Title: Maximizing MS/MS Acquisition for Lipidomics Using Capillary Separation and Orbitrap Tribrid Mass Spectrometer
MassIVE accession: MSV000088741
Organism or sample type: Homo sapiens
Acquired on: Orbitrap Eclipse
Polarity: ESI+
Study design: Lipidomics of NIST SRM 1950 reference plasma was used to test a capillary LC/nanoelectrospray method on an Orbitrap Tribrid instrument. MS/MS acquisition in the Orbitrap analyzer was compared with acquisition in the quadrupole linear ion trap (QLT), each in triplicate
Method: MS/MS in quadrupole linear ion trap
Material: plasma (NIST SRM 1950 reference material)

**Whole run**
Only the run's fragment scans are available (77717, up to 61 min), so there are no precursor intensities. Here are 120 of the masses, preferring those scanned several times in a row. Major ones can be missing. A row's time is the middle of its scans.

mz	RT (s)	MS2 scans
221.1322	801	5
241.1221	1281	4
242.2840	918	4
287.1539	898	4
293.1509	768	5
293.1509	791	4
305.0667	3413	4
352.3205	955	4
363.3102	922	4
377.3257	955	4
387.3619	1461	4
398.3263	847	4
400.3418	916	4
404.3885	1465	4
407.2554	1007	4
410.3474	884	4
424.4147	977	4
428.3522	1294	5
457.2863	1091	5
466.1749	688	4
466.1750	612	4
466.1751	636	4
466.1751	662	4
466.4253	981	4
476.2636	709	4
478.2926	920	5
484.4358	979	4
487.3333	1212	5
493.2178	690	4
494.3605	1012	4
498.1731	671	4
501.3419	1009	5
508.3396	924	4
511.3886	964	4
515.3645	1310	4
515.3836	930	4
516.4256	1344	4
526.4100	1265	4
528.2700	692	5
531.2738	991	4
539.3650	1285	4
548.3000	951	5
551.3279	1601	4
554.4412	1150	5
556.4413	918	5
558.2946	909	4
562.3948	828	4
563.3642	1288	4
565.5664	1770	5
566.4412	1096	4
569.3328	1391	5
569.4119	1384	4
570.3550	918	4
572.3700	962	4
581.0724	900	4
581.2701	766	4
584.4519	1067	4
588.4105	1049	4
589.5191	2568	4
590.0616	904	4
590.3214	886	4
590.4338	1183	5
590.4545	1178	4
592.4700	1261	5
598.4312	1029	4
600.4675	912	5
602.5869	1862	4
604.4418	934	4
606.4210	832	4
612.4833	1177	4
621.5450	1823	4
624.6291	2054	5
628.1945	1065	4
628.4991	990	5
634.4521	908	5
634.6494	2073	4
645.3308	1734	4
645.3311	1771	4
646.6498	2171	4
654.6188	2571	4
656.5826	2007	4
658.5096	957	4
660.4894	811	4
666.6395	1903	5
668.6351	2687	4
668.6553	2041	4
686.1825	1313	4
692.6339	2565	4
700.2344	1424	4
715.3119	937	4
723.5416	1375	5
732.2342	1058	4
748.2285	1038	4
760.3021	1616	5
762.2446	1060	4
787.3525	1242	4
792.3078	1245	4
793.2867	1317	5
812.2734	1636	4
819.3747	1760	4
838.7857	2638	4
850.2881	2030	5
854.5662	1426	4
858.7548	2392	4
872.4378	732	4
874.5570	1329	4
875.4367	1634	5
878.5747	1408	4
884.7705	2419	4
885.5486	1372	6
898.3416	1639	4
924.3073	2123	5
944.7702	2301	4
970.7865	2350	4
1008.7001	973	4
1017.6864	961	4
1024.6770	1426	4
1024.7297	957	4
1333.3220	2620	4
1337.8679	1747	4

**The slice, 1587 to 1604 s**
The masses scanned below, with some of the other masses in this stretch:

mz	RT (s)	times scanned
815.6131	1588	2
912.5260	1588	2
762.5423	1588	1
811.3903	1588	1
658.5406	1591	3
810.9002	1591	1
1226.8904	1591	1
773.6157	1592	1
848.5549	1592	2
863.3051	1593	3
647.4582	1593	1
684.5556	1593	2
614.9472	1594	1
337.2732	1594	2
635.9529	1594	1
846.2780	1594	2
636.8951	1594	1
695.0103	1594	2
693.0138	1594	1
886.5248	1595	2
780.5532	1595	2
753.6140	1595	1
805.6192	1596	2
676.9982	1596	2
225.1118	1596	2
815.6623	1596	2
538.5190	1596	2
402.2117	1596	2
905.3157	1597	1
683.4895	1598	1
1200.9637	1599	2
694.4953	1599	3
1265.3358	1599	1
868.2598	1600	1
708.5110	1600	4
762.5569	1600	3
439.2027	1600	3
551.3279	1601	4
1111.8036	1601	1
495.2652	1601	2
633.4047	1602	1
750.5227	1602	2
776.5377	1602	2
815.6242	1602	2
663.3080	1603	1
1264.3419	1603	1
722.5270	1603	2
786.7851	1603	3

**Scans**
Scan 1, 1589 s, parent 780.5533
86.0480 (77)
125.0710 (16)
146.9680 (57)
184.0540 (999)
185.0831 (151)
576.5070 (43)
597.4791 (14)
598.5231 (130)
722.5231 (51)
Tentative composition C42H80NNaO8P+. This ion alone may not settle the call.

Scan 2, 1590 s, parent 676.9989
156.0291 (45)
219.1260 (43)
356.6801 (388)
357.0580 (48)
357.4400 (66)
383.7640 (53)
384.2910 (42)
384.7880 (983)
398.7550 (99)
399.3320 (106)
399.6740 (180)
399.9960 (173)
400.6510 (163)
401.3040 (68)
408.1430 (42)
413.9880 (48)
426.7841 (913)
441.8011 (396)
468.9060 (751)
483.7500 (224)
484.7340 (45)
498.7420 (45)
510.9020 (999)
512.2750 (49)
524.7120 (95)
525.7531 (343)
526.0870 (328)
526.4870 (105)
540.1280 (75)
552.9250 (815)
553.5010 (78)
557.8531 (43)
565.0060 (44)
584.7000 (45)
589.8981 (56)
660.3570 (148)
Reads as inorganic or metal-containing ion. Confidence 0.65.

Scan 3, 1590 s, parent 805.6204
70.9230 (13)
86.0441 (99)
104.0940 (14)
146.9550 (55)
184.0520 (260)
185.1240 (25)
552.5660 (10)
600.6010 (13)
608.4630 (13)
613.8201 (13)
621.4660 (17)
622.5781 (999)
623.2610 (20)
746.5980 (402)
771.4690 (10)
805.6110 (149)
[M+Na]+ of SM 40:3;O2, C45H87N2O6P. A better scan would help confirm this. Confidence 0.90.

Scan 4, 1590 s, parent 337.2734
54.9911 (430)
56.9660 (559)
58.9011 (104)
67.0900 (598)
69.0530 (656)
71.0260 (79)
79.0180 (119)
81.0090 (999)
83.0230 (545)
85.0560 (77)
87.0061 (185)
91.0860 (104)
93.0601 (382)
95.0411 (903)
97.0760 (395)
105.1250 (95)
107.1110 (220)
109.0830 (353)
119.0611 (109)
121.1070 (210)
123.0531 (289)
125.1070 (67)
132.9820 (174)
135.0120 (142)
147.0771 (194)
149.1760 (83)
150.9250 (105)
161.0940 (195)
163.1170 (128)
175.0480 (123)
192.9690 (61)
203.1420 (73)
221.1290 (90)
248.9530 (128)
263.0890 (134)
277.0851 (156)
No confident match or formula.

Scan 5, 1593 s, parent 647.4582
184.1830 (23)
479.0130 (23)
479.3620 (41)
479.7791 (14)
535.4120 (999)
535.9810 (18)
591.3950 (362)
Formula candidates: C42H64O3P+, score 0.67. The first would be C42H63O3P as [M+H]+. Assuming C42H64O3P+: fragments: 591.3950 C38H56O3P+, 479.3620 C29H52O3P+. Neutral losses: C4H8 to 591.3950.

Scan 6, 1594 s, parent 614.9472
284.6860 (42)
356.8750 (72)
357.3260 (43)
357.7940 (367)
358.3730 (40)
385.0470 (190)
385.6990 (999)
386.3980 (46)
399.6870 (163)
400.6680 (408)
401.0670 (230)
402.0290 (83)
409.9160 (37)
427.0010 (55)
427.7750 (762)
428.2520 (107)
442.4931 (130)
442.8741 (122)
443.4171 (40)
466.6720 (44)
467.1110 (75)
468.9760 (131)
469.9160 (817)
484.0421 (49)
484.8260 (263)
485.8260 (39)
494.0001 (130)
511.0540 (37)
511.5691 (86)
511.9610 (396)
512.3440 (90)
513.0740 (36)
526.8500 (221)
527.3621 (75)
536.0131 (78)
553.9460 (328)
Reads as inorganic or metal-containing ion. Confidence 0.65.

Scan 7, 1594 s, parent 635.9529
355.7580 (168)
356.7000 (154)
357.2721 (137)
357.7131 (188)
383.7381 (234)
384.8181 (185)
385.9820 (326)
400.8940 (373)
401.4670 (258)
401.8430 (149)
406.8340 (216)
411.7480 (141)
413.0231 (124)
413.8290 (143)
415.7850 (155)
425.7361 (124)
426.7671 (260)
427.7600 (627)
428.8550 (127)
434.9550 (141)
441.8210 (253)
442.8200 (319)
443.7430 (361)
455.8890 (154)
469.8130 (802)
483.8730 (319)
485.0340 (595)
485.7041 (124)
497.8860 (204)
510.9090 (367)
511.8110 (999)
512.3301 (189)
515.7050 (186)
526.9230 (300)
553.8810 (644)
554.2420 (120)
Reads as inorganic or metal-containing ion. Confidence 0.65.

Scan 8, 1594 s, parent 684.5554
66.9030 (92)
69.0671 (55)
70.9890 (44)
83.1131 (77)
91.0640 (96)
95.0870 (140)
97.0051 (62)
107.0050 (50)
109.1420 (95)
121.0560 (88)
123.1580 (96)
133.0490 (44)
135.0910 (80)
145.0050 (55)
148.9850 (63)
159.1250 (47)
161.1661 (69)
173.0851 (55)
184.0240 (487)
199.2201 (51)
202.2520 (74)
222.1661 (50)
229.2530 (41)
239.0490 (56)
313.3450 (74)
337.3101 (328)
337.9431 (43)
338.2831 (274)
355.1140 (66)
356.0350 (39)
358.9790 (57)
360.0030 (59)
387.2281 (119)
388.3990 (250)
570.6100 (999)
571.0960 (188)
Tentative composition C43H74NO5+.

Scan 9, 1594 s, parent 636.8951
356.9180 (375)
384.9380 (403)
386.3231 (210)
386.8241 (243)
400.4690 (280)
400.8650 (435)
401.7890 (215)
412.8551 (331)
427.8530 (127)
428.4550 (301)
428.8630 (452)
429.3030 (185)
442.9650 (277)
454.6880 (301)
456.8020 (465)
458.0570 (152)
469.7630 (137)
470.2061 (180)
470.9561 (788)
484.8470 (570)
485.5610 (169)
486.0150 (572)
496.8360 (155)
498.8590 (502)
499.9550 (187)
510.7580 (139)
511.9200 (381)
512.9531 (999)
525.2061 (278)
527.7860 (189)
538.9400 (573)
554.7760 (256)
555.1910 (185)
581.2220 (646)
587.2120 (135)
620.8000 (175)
Reads as inorganic or metal-containing ion. Confidence 0.65.

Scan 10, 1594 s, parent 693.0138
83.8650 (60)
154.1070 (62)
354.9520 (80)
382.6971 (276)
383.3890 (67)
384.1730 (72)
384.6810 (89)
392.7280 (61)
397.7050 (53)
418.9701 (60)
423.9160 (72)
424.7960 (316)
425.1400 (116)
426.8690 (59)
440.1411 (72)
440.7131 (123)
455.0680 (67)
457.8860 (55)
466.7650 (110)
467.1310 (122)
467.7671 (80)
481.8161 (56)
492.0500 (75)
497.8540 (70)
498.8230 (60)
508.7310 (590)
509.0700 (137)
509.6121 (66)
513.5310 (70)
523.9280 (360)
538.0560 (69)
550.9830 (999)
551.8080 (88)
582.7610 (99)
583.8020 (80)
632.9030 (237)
Reads as inorganic or metal-containing ion. Confidence 0.65.

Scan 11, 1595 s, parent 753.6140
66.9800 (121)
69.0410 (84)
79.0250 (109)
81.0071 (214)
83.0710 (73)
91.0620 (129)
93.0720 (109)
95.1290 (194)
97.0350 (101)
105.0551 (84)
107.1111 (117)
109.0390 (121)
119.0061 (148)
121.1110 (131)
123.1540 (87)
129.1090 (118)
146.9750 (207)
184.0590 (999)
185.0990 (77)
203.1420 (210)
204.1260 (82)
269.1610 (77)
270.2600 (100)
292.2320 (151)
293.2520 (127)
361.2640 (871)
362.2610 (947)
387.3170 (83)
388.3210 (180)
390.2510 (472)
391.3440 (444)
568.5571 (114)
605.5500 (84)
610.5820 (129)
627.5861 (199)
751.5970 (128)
No confident match or formula.

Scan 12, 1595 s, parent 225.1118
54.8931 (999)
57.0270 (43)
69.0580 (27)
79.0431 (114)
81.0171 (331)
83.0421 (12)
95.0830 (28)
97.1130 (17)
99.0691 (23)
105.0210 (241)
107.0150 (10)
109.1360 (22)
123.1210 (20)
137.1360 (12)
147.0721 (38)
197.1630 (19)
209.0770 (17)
The ion is C12H17O4+. A better scan would help confirm this. Some main peaks are unassigned, so the spectrum may be mixed.

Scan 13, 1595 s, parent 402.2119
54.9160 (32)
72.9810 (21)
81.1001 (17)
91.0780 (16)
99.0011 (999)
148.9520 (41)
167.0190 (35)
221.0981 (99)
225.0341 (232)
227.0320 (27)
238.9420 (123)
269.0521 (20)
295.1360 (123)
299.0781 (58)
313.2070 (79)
Reads as siloxane background ion. A better scan would help confirm this. Confidence 0.93.

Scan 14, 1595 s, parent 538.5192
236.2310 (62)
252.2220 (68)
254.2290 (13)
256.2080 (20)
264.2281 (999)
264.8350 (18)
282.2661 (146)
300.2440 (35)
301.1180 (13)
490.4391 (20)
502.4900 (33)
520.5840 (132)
The ion is C34H68NO3+. A better scan would help confirm this. Some main peaks are unassigned, so the spectrum may be mixed.

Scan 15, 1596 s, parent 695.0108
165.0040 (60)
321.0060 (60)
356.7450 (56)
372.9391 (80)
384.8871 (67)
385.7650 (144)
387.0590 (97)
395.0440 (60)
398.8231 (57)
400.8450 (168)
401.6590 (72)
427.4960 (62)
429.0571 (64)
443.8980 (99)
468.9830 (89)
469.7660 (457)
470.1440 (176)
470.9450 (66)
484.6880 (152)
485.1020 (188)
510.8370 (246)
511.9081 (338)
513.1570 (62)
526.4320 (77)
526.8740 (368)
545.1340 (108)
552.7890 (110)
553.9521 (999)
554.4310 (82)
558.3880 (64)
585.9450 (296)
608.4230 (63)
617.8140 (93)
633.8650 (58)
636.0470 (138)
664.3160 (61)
Reads as inorganic or metal-containing ion. Confidence 0.65.

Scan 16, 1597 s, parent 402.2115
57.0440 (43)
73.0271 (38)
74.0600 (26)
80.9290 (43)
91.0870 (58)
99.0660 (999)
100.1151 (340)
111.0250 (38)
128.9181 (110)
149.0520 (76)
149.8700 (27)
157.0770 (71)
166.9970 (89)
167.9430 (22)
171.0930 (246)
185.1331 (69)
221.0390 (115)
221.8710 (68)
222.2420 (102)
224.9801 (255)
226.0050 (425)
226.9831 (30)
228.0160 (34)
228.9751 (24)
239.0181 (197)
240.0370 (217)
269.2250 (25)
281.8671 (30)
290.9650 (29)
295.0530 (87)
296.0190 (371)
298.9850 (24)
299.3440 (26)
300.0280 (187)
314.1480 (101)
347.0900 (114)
Reads as siloxane background ion. A better scan would help confirm this. Confidence 0.93.

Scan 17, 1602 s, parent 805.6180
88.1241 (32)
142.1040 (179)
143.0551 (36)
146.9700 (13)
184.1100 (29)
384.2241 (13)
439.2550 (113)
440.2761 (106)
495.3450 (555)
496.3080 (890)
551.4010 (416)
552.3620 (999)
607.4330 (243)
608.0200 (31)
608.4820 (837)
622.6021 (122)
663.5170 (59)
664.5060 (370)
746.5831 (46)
Tentative composition C45H87N2NaO6P+. A better scan would help confirm this.

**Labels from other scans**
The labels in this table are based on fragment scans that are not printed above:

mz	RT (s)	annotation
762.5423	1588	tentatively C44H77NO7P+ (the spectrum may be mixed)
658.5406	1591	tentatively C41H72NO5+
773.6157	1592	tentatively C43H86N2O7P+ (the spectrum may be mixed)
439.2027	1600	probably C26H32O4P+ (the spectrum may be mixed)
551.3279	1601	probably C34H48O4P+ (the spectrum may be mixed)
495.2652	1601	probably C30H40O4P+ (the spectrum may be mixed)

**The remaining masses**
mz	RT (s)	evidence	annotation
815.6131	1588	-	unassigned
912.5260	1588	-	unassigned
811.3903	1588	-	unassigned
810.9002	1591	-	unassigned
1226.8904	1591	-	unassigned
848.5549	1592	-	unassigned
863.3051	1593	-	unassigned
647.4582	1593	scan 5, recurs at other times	unassigned (perhaps background, or a peak's tail)
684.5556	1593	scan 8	tentatively C43H74NO5+
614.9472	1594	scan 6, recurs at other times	probably an inorganic or metal-containing ion (perhaps background, or a peak's tail)
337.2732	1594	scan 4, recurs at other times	unassigned (perhaps background, or a peak's tail)
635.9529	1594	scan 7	probably an inorganic or metal-containing ion
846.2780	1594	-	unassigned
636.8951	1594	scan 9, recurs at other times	probably an inorganic or metal-containing ion (perhaps background, or a peak's tail)
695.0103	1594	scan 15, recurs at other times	probably an inorganic or metal-containing ion (perhaps background, or a peak's tail)
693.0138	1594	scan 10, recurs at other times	probably an inorganic or metal-containing ion (perhaps background, or a peak's tail)
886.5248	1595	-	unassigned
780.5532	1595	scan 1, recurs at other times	tentatively C42H80NNaO8P+ (perhaps background, or a peak's tail)
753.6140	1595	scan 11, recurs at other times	unassigned (perhaps background, or a peak's tail)
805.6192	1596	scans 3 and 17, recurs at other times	likely SM 40:3;O2, C45H87N2O6P [M+Na]+ (perhaps background, or a peak's tail)
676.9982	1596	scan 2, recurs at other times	probably an inorganic or metal-containing ion (perhaps background, or a peak's tail)
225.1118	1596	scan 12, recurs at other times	probably C12H17O4+ (the spectrum may be mixed) (perhaps background, or a peak's tail)
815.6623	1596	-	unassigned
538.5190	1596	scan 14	probably C34H68NO3+ (the spectrum may be mixed)
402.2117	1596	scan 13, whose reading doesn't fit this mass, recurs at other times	unassigned (perhaps background, or a peak's tail)
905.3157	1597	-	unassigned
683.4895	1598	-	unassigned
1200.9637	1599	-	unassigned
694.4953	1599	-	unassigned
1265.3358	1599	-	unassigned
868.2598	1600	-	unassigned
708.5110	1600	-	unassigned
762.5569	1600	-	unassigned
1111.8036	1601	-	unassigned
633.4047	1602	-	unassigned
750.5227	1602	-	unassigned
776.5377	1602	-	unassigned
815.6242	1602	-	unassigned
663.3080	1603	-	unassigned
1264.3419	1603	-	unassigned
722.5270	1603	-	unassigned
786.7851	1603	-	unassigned